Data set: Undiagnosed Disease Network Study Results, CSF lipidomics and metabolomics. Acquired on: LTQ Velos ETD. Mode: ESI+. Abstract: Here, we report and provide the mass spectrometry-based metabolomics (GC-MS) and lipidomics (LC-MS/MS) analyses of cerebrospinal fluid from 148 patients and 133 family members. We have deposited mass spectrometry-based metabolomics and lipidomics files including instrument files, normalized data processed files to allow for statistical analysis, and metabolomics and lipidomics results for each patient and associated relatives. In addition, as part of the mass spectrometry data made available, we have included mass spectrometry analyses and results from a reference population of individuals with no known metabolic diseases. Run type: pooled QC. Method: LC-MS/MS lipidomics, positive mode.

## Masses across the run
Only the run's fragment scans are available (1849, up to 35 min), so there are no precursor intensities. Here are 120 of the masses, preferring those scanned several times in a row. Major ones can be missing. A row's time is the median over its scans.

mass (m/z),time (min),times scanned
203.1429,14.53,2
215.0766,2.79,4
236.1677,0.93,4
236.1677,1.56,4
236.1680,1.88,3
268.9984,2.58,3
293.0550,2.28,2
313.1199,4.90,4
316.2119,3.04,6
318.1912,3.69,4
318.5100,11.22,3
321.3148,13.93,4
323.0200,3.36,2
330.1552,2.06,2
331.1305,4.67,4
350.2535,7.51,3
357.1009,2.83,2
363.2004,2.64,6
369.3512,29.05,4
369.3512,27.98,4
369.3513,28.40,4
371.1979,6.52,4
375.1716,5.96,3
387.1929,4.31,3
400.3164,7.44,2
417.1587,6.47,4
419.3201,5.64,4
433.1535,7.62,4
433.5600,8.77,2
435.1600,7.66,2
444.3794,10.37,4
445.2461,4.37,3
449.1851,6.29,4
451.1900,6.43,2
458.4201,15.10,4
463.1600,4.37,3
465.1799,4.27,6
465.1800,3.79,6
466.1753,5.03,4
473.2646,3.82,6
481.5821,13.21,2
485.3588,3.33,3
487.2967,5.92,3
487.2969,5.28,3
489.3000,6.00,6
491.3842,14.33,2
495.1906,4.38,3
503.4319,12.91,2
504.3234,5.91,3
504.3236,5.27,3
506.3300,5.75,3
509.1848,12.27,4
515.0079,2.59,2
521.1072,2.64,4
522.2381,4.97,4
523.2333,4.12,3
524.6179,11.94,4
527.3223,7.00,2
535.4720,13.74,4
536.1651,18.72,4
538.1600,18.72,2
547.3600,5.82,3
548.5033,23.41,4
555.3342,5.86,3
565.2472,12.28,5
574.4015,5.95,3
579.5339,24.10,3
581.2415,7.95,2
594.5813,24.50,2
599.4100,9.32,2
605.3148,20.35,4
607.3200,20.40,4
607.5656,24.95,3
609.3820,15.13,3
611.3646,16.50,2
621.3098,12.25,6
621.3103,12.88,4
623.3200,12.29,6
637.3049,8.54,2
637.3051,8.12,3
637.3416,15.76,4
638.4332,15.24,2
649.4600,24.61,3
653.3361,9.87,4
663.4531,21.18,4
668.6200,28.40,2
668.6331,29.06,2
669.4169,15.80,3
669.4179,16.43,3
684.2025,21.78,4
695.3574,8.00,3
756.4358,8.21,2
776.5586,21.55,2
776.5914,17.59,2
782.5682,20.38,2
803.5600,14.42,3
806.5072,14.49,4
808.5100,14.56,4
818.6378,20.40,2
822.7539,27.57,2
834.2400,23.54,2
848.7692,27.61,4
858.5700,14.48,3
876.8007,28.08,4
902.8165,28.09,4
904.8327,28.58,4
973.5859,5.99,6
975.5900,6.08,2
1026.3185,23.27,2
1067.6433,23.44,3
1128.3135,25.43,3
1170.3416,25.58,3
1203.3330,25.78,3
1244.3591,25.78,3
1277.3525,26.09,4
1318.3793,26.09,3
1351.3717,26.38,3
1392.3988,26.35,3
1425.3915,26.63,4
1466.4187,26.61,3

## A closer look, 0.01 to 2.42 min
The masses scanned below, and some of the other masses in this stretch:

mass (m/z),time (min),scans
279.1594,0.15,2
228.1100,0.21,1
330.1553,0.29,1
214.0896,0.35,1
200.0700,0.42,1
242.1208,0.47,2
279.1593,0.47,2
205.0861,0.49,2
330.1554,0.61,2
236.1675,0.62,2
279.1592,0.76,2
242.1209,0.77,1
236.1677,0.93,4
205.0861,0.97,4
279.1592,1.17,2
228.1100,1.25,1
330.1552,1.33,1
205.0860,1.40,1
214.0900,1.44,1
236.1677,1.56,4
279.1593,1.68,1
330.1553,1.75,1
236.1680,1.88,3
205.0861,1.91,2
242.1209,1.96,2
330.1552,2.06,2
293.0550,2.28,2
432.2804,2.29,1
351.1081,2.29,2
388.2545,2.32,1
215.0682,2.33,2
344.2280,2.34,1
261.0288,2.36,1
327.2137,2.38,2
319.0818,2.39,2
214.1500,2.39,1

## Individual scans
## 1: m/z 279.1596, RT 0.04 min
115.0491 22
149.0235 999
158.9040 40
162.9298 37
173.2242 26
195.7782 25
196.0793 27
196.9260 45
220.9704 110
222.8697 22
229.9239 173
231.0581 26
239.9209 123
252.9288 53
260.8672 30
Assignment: Ion C16H23O4+, likely [M+H]+ of C16H22O4; structure open. This scan alone may not settle the call.
Peak formulas, by exact mass: m/z 149.0235 C8H5O3+
Structure candidates for C16H22O4 [M+H]+, most likely first: Octyl hydrogen phthalate, CCCCCCCCOC(=O)c1ccccc1C(=O)O: 0.29; Diisobutyl phthalate, CC(C)COC(=O)c1ccccc1C(=O)OCC(C)C: 0.05; Dibutyl phthalate, CCCCOC(=O)c1ccccc1C(=O)OCCCC: 0.04; other: 0.62

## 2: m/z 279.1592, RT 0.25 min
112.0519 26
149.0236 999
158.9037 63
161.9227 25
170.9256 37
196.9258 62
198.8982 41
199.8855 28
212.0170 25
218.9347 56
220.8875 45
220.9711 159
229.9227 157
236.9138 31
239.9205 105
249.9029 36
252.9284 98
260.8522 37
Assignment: Ion formula C16H23O4+; adduct and structure open. This scan alone may not settle the call.
Peak formulas, by exact mass: m/z 149.0236 C8H5O3+

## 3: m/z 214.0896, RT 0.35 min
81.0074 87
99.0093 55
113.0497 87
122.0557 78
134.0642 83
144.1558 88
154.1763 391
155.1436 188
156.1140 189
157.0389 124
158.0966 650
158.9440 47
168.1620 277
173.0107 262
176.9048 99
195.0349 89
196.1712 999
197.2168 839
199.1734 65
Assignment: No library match. No formula scored well.

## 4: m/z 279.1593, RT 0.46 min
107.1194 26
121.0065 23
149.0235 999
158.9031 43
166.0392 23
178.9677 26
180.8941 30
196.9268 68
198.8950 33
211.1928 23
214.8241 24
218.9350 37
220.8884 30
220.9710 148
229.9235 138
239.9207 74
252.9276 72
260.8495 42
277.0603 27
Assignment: Ion C16H23O4+, likely [M+H]+ of C16H22O4; structure open. This scan alone may not settle the call.
Peak formulas, by exact mass: m/z 149.0235 C8H5O3+

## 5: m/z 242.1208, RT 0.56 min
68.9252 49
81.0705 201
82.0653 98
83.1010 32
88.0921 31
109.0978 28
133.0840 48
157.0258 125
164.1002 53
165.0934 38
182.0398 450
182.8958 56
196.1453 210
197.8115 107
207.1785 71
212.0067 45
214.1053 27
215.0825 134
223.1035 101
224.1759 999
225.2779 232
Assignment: Tentative composition C12H20NO2S+. This scan alone may not settle the call.

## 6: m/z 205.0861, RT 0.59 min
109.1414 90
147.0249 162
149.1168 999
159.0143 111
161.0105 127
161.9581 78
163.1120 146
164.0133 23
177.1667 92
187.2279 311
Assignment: Tentative composition C12H13O3+. This scan alone may not settle the call. Much of the strong signal is not assigned to this ion.

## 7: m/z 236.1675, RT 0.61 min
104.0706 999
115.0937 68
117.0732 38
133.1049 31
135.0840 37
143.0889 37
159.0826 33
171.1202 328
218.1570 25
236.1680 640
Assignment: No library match. Tentative formulas, best first: C11H26NO2S+ 0.88. If right, neutral C11H25NO2S, [M+H]+. Under C11H26NO2S+: assigned product ions: 171.1202 C10H19S+, 104.0706 C4H10NO2+.

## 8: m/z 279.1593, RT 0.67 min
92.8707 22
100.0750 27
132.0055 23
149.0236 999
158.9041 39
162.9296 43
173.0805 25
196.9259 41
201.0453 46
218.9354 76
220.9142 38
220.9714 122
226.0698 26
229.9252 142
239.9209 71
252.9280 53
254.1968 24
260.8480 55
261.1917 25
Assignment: Ion C16H23O4+, likely [M+H]+ of C16H22O4; structure open. This scan alone may not settle the call.
Peak formulas, by exact mass: m/z 149.0236 C8H5O3+

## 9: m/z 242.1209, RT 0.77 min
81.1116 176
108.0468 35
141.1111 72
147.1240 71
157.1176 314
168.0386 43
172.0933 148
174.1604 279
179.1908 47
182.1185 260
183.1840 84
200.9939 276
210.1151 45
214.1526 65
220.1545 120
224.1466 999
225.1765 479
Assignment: Tentative composition C12H20NO2S+. This scan alone may not settle the call. Much of the strong signal is not assigned to this ion.

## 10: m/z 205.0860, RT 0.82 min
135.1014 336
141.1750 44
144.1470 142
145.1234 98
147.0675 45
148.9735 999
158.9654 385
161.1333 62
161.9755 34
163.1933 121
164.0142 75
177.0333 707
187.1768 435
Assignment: Tentative composition C12H13O3+. This scan alone may not settle the call. Much of the strong signal is not assigned to this ion.

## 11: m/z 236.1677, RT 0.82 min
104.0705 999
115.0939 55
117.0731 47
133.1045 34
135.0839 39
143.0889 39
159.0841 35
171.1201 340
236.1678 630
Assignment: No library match. Tentative formulas, best first: C11H26NO2S+ 0.90. If right, neutral C11H25NO2S, [M+H]+. Under C11H26NO2S+: peaks explained: 171.1201 C10H19S+, 117.0731 C6H13S+, 104.0705 C4H10NO2+.

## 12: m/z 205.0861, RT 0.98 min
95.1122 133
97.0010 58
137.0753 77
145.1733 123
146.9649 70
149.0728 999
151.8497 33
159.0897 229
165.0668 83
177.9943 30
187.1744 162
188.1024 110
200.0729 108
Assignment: Tentative composition C12H13O3+. This scan alone may not settle the call. Much of the strong signal is not assigned to this ion.

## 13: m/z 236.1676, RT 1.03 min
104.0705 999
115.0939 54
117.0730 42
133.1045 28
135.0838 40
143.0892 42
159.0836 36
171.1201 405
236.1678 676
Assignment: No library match. Tentative formulas, best first: C11H26NO2S+ 0.89. If right, neutral C11H25NO2S, [M+H]+. Under C11H26NO2S+: fragments: 171.1201 C10H19S+, 143.0892 C8H15S+, 135.0838 C6H15OS+, 117.0730 C6H13S+, 104.0705 C4H10NO2+.

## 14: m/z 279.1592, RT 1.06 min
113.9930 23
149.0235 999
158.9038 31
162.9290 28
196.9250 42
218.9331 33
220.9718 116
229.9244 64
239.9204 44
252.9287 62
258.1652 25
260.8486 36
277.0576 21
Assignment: Ion C16H23O4+, likely [M+H]+ of C16H22O4; structure open. This scan alone may not settle the call.
Peak formulas, by exact mass: m/z 149.0235 C8H5O3+

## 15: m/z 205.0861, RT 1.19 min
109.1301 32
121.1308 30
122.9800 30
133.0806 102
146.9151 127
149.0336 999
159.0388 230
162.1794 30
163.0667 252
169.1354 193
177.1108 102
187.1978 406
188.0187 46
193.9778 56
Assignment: Tentative composition C12H13O3+. This scan alone may not settle the call. Much of the strong signal is not assigned to this ion.

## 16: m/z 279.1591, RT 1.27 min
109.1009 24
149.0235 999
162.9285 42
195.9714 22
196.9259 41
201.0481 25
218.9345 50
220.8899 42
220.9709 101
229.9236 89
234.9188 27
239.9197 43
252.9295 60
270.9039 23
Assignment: Ion C16H23O4+, likely [M+H]+ of C16H22O4; structure open. Class: Benzene and substituted derivatives. This scan alone may not settle the call.
Peak formulas, by exact mass: m/z 149.0235 C8H5O3+
Structure candidates for C16H22O4 [M+H]+, most likely first: Dibutyl phthalate, CCCCOC(=O)c1ccccc1C(=O)OCCCC: 0.09; Diisobutyl phthalate, CC(C)COC(=O)c1ccccc1C(=O)OCC(C)C: 0.03; other: 0.88

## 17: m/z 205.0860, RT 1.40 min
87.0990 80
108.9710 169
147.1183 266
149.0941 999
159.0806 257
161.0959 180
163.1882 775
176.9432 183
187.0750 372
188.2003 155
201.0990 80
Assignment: Tentative composition C12H13O3+. This scan alone may not settle the call. Much of the strong signal is not assigned to this ion.

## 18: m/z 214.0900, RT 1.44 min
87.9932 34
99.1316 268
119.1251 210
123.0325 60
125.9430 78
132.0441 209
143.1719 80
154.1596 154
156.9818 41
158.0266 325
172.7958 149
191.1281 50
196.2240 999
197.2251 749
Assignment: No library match. No formula scored well. Mass differences fit C4H8 to 158.0266.

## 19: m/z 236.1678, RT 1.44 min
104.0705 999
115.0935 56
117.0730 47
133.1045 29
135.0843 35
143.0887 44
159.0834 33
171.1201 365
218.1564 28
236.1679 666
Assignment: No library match. Tentative formulas, best first: C11H26NO2S+ 0.89. If right, neutral C11H25NO2S, [M+H]+. Under C11H26NO2S+: fragments: 171.1201 C10H19S+, 143.0887 C8H15S+, 117.0730 C6H13S+, 104.0705 C4H10NO2+.

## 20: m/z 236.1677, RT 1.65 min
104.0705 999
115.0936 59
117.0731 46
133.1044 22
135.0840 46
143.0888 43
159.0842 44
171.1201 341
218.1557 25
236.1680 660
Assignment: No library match. Tentative formulas, best first: C11H26NO2S+ 0.90. If right, neutral C11H25NO2S, [M+H]+. Under C11H26NO2S+: assigned product ions: 171.1201 C10H19S+, 159.0842 C8H15OS+, 143.0888 C8H15S+, 135.0840 C6H15OS+, 117.0731 C6H13S+, 104.0705 C4H10NO2+.

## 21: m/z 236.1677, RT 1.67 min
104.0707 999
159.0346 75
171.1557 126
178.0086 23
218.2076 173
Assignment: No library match. Tentative formulas, best first: C11H26NO2S+ 0.20. By mass alone: 104.0707 C4H10NO2+.

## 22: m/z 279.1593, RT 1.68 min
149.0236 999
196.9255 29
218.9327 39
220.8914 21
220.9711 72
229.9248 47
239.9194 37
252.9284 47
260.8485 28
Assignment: Ion C16H23O4+, likely [M+H]+ of C16H22O4; structure open. This scan alone may not settle the call.
Peak formulas, by exact mass: m/z 149.0236 C8H5O3+
Structure candidates for C16H22O4 [M+H]+, most likely first: Dibutyl phthalate, CCCCOC(=O)c1ccccc1C(=O)OCCCC: 0.26; Diisobutyl phthalate, CC(C)COC(=O)c1ccccc1C(=O)OCC(C)C: 0.05; Octyl hydrogen phthalate, CCCCCCCCOC(=O)c1ccccc1C(=O)O: 0.05; Butyl isobutyl phthalate, CCCCOC(=O)c1ccccc1C(=O)OCC(C)C: 0.03; other: 0.61

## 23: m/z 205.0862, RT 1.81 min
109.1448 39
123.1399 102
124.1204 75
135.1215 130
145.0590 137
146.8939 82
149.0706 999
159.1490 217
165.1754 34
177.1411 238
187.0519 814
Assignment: Tentative composition C12H13O3+. This scan alone may not settle the call. Much of the strong signal is not assigned to this ion.

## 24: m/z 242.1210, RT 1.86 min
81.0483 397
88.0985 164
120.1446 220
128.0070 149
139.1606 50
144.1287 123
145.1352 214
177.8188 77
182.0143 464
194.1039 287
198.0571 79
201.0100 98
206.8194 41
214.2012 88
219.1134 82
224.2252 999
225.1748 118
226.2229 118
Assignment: Tentative composition C12H20NO2S+. This scan alone may not settle the call. Much of the strong signal is not assigned to this ion.

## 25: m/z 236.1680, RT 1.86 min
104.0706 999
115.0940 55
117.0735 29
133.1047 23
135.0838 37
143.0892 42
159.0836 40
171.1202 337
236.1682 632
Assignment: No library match. Tentative formulas, best first: C11H26NO2S+ 0.72. If right, neutral C11H25NO2S, [M+H]+. Under C11H26NO2S+: fragments: 171.1202 C10H19S+, 143.0892 C8H15S+, 104.0706 C4H10NO2+.

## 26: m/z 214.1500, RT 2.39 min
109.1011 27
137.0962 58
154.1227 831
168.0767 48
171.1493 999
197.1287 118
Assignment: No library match. No formula scored well.

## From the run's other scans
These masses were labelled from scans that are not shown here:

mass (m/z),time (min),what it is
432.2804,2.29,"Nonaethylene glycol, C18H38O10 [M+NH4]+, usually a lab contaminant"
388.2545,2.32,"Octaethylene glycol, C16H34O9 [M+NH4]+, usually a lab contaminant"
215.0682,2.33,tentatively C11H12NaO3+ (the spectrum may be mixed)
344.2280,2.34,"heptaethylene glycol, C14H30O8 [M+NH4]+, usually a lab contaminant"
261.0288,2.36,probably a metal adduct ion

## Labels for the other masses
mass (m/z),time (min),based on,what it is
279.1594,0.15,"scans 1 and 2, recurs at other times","probably C16H22O4 [M+H]+ (perhaps background, or a peak's tail)"
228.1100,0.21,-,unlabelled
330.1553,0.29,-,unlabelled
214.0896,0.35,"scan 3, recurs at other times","unlabelled (perhaps background, or a peak's tail)"
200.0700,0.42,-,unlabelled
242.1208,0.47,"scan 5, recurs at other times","tentatively C12H20NO2S+ (perhaps background, or a peak's tail)"
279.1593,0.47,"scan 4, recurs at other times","probably C16H22O4 [M+H]+ (perhaps background, or a peak's tail)"
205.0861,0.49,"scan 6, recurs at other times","tentatively C12H13O3+ (the spectrum may be mixed) (perhaps background, or a peak's tail)"
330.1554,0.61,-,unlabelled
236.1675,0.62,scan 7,unlabelled
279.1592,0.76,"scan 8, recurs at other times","probably C16H22O4 [M+H]+ (perhaps background, or a peak's tail)"
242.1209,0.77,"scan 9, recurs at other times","tentatively C12H20NO2S+ (the spectrum may be mixed) (perhaps background, or a peak's tail)"
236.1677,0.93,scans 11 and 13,unlabelled
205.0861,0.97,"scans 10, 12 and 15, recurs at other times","tentatively C12H13O3+ (the spectrum may be mixed) (perhaps background, or a peak's tail)"
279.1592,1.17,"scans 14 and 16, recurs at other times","probably C16H22O4 [M+H]+ (perhaps background, or a peak's tail)"
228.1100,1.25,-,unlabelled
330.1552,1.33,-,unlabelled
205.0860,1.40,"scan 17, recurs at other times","tentatively C12H13O3+ (the spectrum may be mixed) (perhaps background, or a peak's tail)"
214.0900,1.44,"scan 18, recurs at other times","unlabelled (perhaps background, or a peak's tail)"
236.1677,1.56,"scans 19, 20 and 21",unlabelled
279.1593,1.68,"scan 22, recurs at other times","probably C16H22O4 [M+H]+ (perhaps background, or a peak's tail)"
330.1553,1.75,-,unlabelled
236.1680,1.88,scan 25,unlabelled
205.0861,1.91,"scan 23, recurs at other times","tentatively C12H13O3+ (the spectrum may be mixed) (perhaps background, or a peak's tail)"
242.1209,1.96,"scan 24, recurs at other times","tentatively C12H20NO2S+ (the spectrum may be mixed) (perhaps background, or a peak's tail)"
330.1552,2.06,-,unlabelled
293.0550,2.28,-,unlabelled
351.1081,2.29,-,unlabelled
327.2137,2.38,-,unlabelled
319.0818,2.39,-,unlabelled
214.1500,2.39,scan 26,unlabelled